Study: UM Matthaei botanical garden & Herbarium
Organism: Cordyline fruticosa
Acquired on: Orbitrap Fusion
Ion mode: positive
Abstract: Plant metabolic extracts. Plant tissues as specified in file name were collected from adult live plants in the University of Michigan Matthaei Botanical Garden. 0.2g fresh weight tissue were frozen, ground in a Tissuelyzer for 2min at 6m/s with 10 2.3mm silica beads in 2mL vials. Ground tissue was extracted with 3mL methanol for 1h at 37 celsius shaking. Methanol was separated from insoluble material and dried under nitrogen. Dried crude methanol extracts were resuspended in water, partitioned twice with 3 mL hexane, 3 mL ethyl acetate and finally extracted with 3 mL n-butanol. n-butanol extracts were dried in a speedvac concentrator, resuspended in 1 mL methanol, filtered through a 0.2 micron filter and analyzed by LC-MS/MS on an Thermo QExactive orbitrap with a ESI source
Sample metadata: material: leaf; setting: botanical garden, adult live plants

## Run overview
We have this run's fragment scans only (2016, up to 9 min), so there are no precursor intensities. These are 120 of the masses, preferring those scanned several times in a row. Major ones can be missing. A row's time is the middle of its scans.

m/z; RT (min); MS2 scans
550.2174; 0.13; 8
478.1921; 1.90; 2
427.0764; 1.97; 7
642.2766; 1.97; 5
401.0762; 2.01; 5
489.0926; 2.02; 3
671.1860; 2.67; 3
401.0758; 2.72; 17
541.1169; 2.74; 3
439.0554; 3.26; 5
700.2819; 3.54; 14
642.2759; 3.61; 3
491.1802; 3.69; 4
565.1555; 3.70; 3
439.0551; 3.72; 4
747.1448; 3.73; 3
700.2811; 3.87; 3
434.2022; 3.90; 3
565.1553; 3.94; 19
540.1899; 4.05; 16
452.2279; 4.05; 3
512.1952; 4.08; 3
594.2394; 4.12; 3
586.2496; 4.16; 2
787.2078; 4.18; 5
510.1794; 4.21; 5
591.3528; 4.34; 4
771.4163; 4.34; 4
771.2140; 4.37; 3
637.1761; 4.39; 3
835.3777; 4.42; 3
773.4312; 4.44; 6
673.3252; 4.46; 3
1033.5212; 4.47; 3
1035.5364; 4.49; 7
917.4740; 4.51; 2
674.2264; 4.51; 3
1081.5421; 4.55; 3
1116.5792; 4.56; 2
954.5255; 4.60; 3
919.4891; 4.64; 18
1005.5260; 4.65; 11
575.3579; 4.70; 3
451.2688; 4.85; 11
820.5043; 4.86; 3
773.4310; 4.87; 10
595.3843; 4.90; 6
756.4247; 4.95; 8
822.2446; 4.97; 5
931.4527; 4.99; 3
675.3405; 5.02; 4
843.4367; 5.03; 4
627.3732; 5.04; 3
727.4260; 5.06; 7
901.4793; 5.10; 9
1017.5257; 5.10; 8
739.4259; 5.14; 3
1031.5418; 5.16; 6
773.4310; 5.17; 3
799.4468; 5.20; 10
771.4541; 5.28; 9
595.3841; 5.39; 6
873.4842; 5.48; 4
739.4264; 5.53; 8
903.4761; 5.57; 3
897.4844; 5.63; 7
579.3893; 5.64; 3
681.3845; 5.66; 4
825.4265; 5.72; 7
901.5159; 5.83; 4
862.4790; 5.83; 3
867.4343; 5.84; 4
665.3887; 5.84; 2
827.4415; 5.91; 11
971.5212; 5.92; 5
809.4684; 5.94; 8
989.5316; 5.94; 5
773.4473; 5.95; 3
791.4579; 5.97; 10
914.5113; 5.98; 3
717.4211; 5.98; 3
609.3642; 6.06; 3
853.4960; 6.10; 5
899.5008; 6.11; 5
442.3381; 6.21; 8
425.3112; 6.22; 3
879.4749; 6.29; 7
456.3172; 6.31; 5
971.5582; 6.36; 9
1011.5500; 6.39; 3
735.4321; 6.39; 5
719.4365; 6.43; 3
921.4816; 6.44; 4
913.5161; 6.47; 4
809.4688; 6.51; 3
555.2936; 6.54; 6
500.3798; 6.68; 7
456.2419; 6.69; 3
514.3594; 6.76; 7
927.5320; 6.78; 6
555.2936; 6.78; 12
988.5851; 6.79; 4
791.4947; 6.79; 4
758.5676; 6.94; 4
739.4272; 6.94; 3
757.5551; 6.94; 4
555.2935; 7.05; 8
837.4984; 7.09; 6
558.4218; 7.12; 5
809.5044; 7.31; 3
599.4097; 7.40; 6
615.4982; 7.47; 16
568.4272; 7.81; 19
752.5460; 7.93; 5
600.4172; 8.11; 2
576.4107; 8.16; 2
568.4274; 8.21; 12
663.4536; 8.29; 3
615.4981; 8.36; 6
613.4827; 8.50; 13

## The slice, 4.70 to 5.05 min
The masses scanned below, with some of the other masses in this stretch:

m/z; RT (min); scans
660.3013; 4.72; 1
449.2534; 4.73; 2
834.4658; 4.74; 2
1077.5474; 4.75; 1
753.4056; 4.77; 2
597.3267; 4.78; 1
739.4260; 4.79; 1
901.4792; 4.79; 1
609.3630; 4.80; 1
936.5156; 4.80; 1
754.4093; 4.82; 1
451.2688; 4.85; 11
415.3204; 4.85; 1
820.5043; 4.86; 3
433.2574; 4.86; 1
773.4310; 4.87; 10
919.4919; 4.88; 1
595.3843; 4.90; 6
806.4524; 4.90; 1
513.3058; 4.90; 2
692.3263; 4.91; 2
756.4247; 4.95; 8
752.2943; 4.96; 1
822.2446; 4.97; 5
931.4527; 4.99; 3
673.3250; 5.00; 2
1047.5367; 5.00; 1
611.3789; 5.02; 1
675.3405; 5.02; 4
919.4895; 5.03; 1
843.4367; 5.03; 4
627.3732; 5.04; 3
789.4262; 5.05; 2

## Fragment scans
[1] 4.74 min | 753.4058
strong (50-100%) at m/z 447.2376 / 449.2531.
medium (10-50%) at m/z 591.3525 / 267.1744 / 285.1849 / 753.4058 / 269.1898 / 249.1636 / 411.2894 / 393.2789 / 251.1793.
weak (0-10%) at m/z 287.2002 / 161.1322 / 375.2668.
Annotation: Ion formula probably C39H61O14+.
Fragment ions: m/z 753.4058 C39H61O14+ (precursor) | m/z 591.3525 C33H51O9+ | m/z 449.2531 C25H37O7+ | m/z 447.2376 C25H35O7+ | m/z 411.2894 C27H39O3+ | m/z 393.2789 C27H37O2+ | m/z 375.2668 C27H35O+ | m/z 287.2002 C19H27O2+ | m/z 285.1849 C19H25O2+ | m/z 269.1898 C19H25O+ | m/z 267.1744 C19H23O+ | m/z 251.1793 C19H23+ | m/z 249.1636 C19H21+ | m/z 161.1322 C12H17+

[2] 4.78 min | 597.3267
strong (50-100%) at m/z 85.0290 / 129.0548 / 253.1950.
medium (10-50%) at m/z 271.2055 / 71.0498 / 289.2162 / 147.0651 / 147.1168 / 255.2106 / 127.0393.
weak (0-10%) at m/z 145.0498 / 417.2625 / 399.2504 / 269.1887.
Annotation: Ion formula probably C31H49O11+.
Fragment ions: m/z 417.2625 C25H37O5+ | m/z 289.2162 C19H29O2+ | m/z 271.2055 C19H27O+ | m/z 255.2106 C19H27+ | m/z 253.1950 C19H25+ | m/z 147.1168 C11H15+ | m/z 147.0651 C6H11O4+ | m/z 145.0498 C6H9O4+ | m/z 129.0548 C6H9O3+ | m/z 85.0290 C4H5O2+ | m/z 71.0498 C4H7O+

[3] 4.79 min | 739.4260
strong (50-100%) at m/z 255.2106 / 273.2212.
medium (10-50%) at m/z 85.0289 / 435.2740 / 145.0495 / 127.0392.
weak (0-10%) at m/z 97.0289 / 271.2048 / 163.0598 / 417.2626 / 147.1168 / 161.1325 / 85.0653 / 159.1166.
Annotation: The ion is C39H63O13+. Likely class: Steroids and steroid derivatives.
Fragment ions: m/z 435.2740 C25H39O6+ | m/z 417.2626 C25H37O5+ | m/z 273.2212 C19H29O+ | m/z 271.2048 C19H27O+ | m/z 255.2106 C19H27+ | m/z 163.0598 C6H11O5+ | m/z 161.1325 C12H17+ | m/z 147.1168 C11H15+ | m/z 145.0495 C6H9O4+ | m/z 97.0289 C5H5O2+ | m/z 85.0289 C4H5O2+

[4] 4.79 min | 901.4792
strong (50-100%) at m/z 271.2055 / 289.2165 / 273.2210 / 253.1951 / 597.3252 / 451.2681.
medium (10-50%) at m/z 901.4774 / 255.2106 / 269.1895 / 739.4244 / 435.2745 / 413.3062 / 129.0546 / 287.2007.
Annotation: Likely formula C45H72O18 ([M+H]+, ion C45H73O18+).
Fragment ions: m/z 901.4774 C45H73O18+ (precursor) | m/z 739.4244 C39H63O13+ | m/z 597.3252 C31H49O11+ | m/z 451.2681 C25H39O7+ | m/z 435.2745 C25H39O6+ | m/z 413.3062 C27H41O3+ | m/z 289.2165 C19H29O2+ | m/z 287.2007 C19H27O2+ | m/z 273.2210 C19H29O+ | m/z 271.2055 C19H27O+ | m/z 269.1895 C19H25O+ | m/z 255.2106 C19H27+ | m/z 253.1951 C19H25+ | m/z 129.0546 C6H9O3+
Chance of each structure: Polygonatoside d, CC1OC(OC2C(CO)OC(OC3CCC4(C)C(=CCC5C4CCC4(C)C5CC5OC6(CCC(COC7OC(CO)C(O)C(O)C7O)CO6)C(C)C54)C3)C(O)C2O)C(O)C(O)C1O as [M+H]+ (0.15) | CC(CCC1(O)OC2CC3C4CC=C5CC(O)CC(OC6OC(CO)C(O)C(O)C6OC6OC(C)C(O)C(O)C6O)C5(C)C4CCC3(C)C2C1C)COC1OC(CO)C(O)C(O)C1O as [M+H-H2O]+ (0.06) | CC1OC(OC2C(OC3CCC4(C)C(=CCC5C4CCC4(C)C5CC5OC6(CCC(C)(COC7OC(CO)C(O)C(O)C7O)O6)C(C)C54)C3)OC(CO)C(O)C2O)C(O)C(O)C1O as [M+H]+ (0.04) | CC1OC(OC2C(CO)OC(OC3CCC4(C)C(=CCC5C4CCC4(C)C5CC5OC6(CCC(C)(COC7OC(CO)C(O)C(O)C7O)O6)C(C)C54)C3)C(O)C2O)C(O)C(O)C1O as [M+H]+ (0.04) | something else (0.71)

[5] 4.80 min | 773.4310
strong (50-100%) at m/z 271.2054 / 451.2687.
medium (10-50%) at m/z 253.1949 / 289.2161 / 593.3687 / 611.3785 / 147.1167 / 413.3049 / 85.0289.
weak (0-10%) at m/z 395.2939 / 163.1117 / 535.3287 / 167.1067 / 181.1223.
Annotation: Likely formula C39H64O15 ([M+H]+, ion C39H65O15+).
Fragment ions: m/z 611.3785 C33H55O10+ | m/z 593.3687 C33H53O9+ | m/z 535.3287 C30H47O8+ | m/z 451.2687 C25H39O7+ | m/z 413.3049 C27H41O3+ | m/z 395.2939 C27H39O2+ | m/z 289.2161 C19H29O2+ | m/z 271.2054 C19H27O+ | m/z 253.1949 C19H25+ | m/z 181.1223 C11H17O2+ | m/z 167.1067 C10H15O2+ | m/z 163.1117 C11H15O+ | m/z 147.1167 C11H15+ | m/z 85.0289 C4H5O2+

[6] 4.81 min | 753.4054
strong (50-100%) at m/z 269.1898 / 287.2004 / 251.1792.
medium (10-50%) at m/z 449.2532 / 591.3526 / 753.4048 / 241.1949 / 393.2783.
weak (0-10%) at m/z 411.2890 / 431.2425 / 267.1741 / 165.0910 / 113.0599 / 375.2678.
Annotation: The ion is C39H61O14+.
Fragment ions: m/z 753.4048 C39H61O14+ (precursor) | m/z 591.3526 C33H51O9+ | m/z 449.2532 C25H37O7+ | m/z 431.2425 C25H35O6+ | m/z 411.2890 C27H39O3+ | m/z 393.2783 C27H37O2+ | m/z 375.2678 C27H35O+ | m/z 287.2004 C19H27O2+ | m/z 269.1898 C19H25O+ | m/z 267.1741 C19H23O+ | m/z 251.1792 C19H23+ | m/z 241.1949 C18H25+ | m/z 165.0910 C10H13O2+ | m/z 113.0599 C6H9O2+

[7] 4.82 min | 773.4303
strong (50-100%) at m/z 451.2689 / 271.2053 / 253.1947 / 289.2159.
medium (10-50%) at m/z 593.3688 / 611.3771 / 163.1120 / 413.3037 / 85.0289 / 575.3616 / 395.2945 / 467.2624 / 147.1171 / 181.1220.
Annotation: Likely formula C39H64O15 ([M+H]+, ion C39H65O15+).
Fragment ions: m/z 611.3771 C33H55O10+ | m/z 593.3688 C33H53O9+ | m/z 575.3616 C26H55O13+ | m/z 467.2624 C25H39O8+ | m/z 451.2689 C25H39O7+ | m/z 413.3037 C27H41O3+ | m/z 395.2945 C27H39O2+ | m/z 289.2159 C19H29O2+ | m/z 271.2053 C19H27O+ | m/z 253.1947 C19H25+ | m/z 181.1220 C11H17O2+ | m/z 163.1120 C11H15O+ | m/z 147.1171 C11H15+ | m/z 85.0289 C4H5O2+

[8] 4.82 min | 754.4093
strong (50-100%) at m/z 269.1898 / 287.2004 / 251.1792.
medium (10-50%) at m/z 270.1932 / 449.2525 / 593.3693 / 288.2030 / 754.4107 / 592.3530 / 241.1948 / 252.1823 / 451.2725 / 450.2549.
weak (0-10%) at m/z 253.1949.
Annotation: The ion is C39H61O14+. Likely class: Steroids and steroid derivatives. What was isolated is the M+1 isotope of that ion.

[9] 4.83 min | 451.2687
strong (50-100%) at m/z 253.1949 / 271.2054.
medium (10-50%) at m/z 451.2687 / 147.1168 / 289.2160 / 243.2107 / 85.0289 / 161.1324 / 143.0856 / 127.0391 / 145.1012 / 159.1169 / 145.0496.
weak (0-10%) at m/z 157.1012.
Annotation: Ion formula probably C25H39O7+. May be an in-source fragment.
Fragment ions: m/z 451.2687 C25H39O7+ (precursor) | m/z 289.2160 C19H29O2+ | m/z 271.2054 C19H27O+ | m/z 253.1949 C19H25+ | m/z 243.2107 C18H27+ | m/z 161.1324 C12H17+ | m/z 159.1169 C12H15+ | m/z 157.1012 C12H13+ | m/z 147.1168 C11H15+ | m/z 145.1012 C11H13+ | m/z 145.0496 C6H9O4+ | m/z 143.0856 C11H11+ | m/z 85.0289 C4H5O2+

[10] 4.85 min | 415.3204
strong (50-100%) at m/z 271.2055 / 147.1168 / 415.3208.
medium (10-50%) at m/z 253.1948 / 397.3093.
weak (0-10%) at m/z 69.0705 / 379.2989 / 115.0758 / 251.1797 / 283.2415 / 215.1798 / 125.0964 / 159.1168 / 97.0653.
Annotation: The ion is C27H43O3+. May be an in-source fragment.
Fragment ions: m/z 415.3208 C27H43O3+ (precursor) | m/z 397.3093 C27H41O2+ loss of H2O | m/z 379.2989 C27H39O+ loss of 2 H2O | m/z 283.2415 C21H31+ | m/z 271.2055 C19H27O+ | m/z 253.1948 C19H25+ | m/z 215.1798 C16H23+ | m/z 159.1168 C12H15+ | m/z 147.1168 C11H15+ | m/z 125.0964 C8H13O+ | m/z 115.0758 C6H11O2+ | m/z 97.0653 C6H9O+ | m/z 69.0705 C5H9+

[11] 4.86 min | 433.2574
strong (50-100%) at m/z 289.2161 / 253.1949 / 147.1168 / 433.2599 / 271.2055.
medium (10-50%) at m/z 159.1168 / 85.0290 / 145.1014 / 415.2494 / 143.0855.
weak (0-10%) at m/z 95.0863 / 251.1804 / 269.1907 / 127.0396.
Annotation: The ion is C25H37O6+.
Fragment ions: m/z 433.2599 C25H37O6+ (precursor) | m/z 415.2494 C25H35O5+ loss of H2O | m/z 289.2161 C19H29O2+ | m/z 271.2055 C19H27O+ | m/z 269.1907 C19H25O+ | m/z 253.1949 C19H25+ | m/z 251.1804 C19H23+ | m/z 159.1168 C12H15+ | m/z 147.1168 C11H15+ | m/z 145.1014 C11H13+ | m/z 143.0855 C11H11+ | m/z 95.0863 C7H11+ | m/z 85.0290 C4H5O2+

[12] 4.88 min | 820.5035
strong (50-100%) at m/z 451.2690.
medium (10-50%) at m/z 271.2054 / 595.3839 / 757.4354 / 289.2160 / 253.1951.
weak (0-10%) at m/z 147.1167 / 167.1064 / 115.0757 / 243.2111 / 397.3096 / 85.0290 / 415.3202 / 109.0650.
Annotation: Likely formula C41H70O15 ([M+NH4]+, ion C41H74NO15+).
Fragment ions: m/z 757.4354 C39H65O14+ | m/z 595.3839 C33H55O9+ | m/z 451.2690 C25H39O7+ | m/z 415.3202 C27H43O3+ | m/z 397.3096 C27H41O2+ | m/z 289.2160 C19H29O2+ | m/z 271.2054 C19H27O+ | m/z 253.1951 C19H25+ | m/z 243.2111 C18H27+ | m/z 167.1064 C10H15O2+ | m/z 147.1167 C11H15+ | m/z 115.0757 C6H11O2+ | m/z 109.0650 C7H9O+ | m/z 85.0290 C4H5O2+

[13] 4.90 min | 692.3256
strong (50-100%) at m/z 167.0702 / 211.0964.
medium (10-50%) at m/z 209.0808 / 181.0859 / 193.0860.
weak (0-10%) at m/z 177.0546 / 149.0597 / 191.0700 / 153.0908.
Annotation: Likely formula C35H46O13 ([M+NH4]+, ion C35H50NO13+).
Fragment ions: m/z 211.0964 C11H15O4+ | m/z 209.0808 C11H13O4+ | m/z 193.0860 C11H13O3+ | m/z 181.0859 C10H13O3+ | m/z 177.0546 C10H9O3+ | m/z 167.0702 C9H11O3+ | m/z 149.0597 C9H9O2+

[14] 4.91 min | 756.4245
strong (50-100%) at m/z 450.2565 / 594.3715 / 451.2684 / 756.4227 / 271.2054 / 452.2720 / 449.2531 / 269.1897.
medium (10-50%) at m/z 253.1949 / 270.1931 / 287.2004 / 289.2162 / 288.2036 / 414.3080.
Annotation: The ion is C39H63O14+. What was isolated is the M+1 isotope of that ion.

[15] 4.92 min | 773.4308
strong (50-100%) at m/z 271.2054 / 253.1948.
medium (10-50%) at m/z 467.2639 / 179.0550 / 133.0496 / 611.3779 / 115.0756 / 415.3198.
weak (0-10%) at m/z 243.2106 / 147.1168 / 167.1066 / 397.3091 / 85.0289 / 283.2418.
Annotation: Likely formula C39H64O15 ([M+H]+, ion C39H65O15+).
Fragment ions: m/z 611.3779 C33H55O10+ | m/z 467.2639 C25H39O8+ | m/z 415.3198 C27H43O3+ | m/z 397.3091 C27H41O2+ | m/z 283.2418 C21H31+ | m/z 271.2054 C19H27O+ | m/z 253.1948 C19H25+ | m/z 243.2106 C18H27+ | m/z 179.0550 C6H11O6+ | m/z 167.1066 C10H15O2+ | m/z 147.1168 C11H15+ | m/z 133.0496 C5H9O4+ | m/z 115.0756 C6H11O2+ | m/z 85.0289 C4H5O2+

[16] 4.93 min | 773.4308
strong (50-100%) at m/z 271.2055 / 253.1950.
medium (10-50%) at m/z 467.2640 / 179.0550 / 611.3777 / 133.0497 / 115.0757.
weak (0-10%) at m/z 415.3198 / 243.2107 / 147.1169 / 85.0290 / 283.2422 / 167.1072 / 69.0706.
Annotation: Likely formula C39H64O15 ([M+H]+, ion C39H65O15+).
Fragment ions: m/z 611.3777 C33H55O10+ | m/z 467.2640 C25H39O8+ | m/z 415.3198 C27H43O3+ | m/z 283.2422 C21H31+ | m/z 271.2055 C19H27O+ | m/z 253.1950 C19H25+ | m/z 243.2107 C18H27+ | m/z 179.0550 C6H11O6+ | m/z 167.1072 C10H15O2+ | m/z 147.1169 C11H15+ | m/z 133.0497 C5H9O4+ | m/z 115.0757 C6H11O2+ | m/z 85.0290 C4H5O2+ | m/z 69.0706 C5H9+

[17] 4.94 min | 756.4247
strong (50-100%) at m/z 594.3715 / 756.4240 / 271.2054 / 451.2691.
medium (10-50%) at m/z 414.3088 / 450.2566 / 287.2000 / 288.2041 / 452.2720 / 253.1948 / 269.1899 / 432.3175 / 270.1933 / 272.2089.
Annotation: The ion is C39H63O14+. What was isolated is the M+1 isotope of that ion.

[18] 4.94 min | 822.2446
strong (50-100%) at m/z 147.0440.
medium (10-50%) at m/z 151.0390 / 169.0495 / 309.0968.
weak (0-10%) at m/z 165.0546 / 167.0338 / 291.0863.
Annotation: Likely formula C37H40O20 ([M+NH4]+, ion C37H44NO20+).
Fragment ions: m/z 309.0968 C15H17O7+ | m/z 291.0863 C15H15O6+ | m/z 169.0495 C8H9O4+ | m/z 167.0338 C8H7O4+ | m/z 165.0546 C9H9O3+ | m/z 151.0390 C8H7O3+ | m/z 147.0440 C9H7O2+

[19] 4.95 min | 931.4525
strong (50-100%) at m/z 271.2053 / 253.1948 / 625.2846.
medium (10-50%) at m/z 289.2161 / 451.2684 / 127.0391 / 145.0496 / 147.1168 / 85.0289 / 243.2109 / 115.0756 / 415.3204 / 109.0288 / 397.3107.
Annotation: Ion formula probably C45H71O20+.
Fragment ions: m/z 625.2846 C31H45O13+ | m/z 451.2684 C25H39O7+ | m/z 415.3204 C27H43O3+ | m/z 397.3107 C27H41O2+ | m/z 289.2161 C19H29O2+ | m/z 271.2053 C19H27O+ | m/z 253.1948 C19H25+ | m/z 243.2109 C18H27+ | m/z 147.1168 C11H15+ | m/z 145.0496 C6H9O4+ | m/z 115.0756 C6H11O2+ | m/z 109.0288 C6H5O2+ | m/z 85.0289 C4H5O2+

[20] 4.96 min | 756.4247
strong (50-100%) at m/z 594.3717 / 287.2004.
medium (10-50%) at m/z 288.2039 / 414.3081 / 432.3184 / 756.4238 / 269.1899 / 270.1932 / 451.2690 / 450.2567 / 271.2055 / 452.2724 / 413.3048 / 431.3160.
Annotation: The ion is C39H63O14+. What was isolated is the M+1 isotope of that ion.

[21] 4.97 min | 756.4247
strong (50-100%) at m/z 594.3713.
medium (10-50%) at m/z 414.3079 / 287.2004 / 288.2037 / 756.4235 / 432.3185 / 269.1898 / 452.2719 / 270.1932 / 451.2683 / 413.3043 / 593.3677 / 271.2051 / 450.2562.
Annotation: The ion is C39H63O14+. What was isolated is the M+1 isotope of that ion.

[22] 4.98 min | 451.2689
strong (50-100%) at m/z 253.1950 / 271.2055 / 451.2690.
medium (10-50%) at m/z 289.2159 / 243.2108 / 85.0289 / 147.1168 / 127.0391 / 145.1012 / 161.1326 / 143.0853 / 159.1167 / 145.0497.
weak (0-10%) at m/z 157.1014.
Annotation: Ion formula probably C25H39O7+. May be an in-source fragment.
Fragment ions: m/z 451.2690 C25H39O7+ (precursor) | m/z 289.2159 C19H29O2+ | m/z 271.2055 C19H27O+ | m/z 253.1950 C19H25+ | m/z 243.2108 C18H27+ | m/z 161.1326 C12H17+ | m/z 159.1167 C12H15+ | m/z 157.1014 C12H13+ | m/z 147.1168 C11H15+ | m/z 145.1012 C11H13+ | m/z 145.0497 C6H9O4+ | m/z 143.0853 C11H11+ | m/z 85.0289 C4H5O2+

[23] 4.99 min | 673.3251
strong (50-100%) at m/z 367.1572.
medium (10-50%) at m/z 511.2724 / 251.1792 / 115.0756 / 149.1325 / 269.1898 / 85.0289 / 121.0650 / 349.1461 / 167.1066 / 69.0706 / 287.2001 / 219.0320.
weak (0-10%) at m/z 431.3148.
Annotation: Ion formula probably C33H53O12S+.
Fragment ions: m/z 511.2724 C27H43O7S+ | m/z 431.3148 C27H43O4+ | m/z 367.1572 C19H27O5S+ | m/z 349.1461 C19H25O4S+ | m/z 287.2001 C19H27O2+ | m/z 269.1898 C19H25O+ | m/z 251.1792 C19H23+ | m/z 219.0320 C8H11O5S+ | m/z 167.1066 C10H15O2+ | m/z 149.1325 C11H17+ | m/z 121.0650 C8H9O+ | m/z 115.0756 C6H11O2+ | m/z 85.0289 C4H5O2+ | m/z 69.0706 C5H9+

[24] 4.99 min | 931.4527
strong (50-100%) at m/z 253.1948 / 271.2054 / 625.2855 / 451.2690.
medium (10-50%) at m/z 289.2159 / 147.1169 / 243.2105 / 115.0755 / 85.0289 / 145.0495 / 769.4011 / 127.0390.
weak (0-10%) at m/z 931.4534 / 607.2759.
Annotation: Ion formula probably C45H71O20+.
Fragment ions: m/z 931.4534 C45H71O20+ (precursor) | m/z 769.4011 C39H61O15+ | m/z 625.2855 C31H45O13+ | m/z 607.2759 C31H43O12+ | m/z 451.2690 C25H39O7+ | m/z 289.2159 C19H29O2+ | m/z 271.2054 C19H27O+ | m/z 253.1948 C19H25+ | m/z 243.2105 C18H27+ | m/z 147.1169 C11H15+ | m/z 145.0495 C6H9O4+ | m/z 115.0755 C6H11O2+ | m/z 85.0289 C4H5O2+

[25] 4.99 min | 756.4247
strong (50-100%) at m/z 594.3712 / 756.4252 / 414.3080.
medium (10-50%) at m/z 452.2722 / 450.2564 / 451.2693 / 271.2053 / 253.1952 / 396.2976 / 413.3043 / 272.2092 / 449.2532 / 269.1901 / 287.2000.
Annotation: The ion is C39H63O14+. What was isolated is the M+1 isotope of that ion.

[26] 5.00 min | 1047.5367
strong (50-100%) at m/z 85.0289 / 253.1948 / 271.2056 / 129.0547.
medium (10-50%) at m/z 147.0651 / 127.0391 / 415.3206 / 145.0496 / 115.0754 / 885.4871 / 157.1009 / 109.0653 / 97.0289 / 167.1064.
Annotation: Likely formula C51H84O23 ([M+H-H2O]+, ion C51H83O22+).
Fragment ions: m/z 885.4871 C45H73O17+ | m/z 415.3206 C27H43O3+ | m/z 271.2056 C19H27O+ | m/z 253.1948 C19H25+ | m/z 167.1064 C10H15O2+ | m/z 157.1009 C12H13+ | m/z 147.0651 C6H11O4+ | m/z 145.0496 C6H9O4+ | m/z 129.0547 C6H9O3+ | m/z 115.0754 C6H11O2+ | m/z 109.0653 C7H9O+ | m/z 97.0289 C5H5O2+ | m/z 85.0289 C4H5O2+
Chance of each structure for C51H84O23 [M+H-H2O]+: CC(CCC1(O)OC2CC3C4CC=C5CC(OC6OC(COC7OC(CO)C(O)C(O)C7O)C(O)C(O)C6OC6OC(C)C(O)C(O)C6O)CCC5(C)C4CCC3(C)C2C1C)COC1OC(CO)C(O)C(O)C1O (0.07) | Protodeltonin, CC(CCC1(O)OC2CC3C4CC=C5CC(OC6OC(CO)C(OC7OC(CO)C(O)C(O)C7O)C(O)C6OC6OC(C)C(O)C(O)C6O)CCC5(C)C4CCC3(C)C2C1C)COC1OC(CO)C(O)C(O)C1O (0.04) | something else (0.89)

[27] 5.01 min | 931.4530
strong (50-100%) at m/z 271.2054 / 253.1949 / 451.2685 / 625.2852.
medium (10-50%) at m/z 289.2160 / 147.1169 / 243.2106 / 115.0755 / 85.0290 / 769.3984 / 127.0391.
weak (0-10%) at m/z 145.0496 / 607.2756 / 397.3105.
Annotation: Ion formula probably C45H71O20+.
Fragment ions: m/z 769.3984 C39H61O15+ | m/z 625.2852 C31H45O13+ | m/z 607.2756 C31H43O12+ | m/z 451.2685 C25H39O7+ | m/z 397.3105 C27H41O2+ | m/z 289.2160 C19H29O2+ | m/z 271.2054 C19H27O+ | m/z 253.1949 C19H25+ | m/z 243.2106 C18H27+ | m/z 147.1169 C11H15+ | m/z 145.0496 C6H9O4+ | m/z 115.0755 C6H11O2+ | m/z 85.0290 C4H5O2+

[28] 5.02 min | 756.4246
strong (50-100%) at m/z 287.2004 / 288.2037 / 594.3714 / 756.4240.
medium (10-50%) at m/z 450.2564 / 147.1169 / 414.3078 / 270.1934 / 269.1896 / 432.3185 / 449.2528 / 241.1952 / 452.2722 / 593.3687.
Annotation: The ion is C39H63O14+. What was isolated is the M+1 isotope of that ion.

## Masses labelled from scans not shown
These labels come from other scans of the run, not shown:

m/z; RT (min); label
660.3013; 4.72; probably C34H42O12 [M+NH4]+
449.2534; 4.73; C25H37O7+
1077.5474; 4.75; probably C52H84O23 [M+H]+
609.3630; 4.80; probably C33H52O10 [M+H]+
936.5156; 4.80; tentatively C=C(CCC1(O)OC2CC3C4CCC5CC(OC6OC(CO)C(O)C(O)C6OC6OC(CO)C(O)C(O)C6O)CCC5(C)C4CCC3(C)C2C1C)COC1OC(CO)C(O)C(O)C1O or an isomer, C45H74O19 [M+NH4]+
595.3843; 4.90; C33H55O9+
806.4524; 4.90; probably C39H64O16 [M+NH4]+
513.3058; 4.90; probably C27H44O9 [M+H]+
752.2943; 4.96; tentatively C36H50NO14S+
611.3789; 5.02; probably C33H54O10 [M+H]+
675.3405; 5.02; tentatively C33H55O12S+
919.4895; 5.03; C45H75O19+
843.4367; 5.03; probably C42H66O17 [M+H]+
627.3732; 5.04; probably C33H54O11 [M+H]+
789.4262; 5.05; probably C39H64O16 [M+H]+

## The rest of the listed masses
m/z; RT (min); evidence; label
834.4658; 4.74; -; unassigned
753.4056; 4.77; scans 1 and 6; tentatively C39H61O14+
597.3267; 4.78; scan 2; tentatively C31H49O11+
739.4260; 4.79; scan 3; C39H63O13+
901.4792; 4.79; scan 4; probably C45H72O18 [M+H]+
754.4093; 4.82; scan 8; perhaps an isotope peak of C39H61O14+
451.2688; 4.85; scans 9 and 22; tentatively C25H39O7+
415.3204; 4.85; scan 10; C27H43O3+
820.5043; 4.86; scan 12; probably C41H70O15 [M+NH4]+
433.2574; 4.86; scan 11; C25H37O6+
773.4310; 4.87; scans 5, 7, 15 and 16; probably C39H64O15 [M+H]+
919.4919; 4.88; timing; probably [M+H]+ of the molecule that gives 936.5156 (C45H74O19)
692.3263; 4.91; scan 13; probably C35H46O13 [M+NH4]+
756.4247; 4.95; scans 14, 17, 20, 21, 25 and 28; perhaps an isotope peak of C39H63O14+
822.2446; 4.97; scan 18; probably C37H40O20 [M+NH4]+
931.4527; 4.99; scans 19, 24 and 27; tentatively C45H71O20+
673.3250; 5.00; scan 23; tentatively C33H53O12S+
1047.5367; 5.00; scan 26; probably C51H84O23 [M+H-H2O]+

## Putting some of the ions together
- At 4.80 min, 2 masses probably come from one molecule, tentatively C=C(CCC1(O)OC2CC3C4CCC5CC(OC6OC(CO)C(O)C(O)C6OC6OC(CO)C(O)C(O)C6O)CCC5(C)C4CCC3(C)C2C1C)COC1OC(CO)C(O)C(O)C1O or an isomer (C45H74O19): 936.5156 [M+NH4]+ and 919.4919 [M+H]+.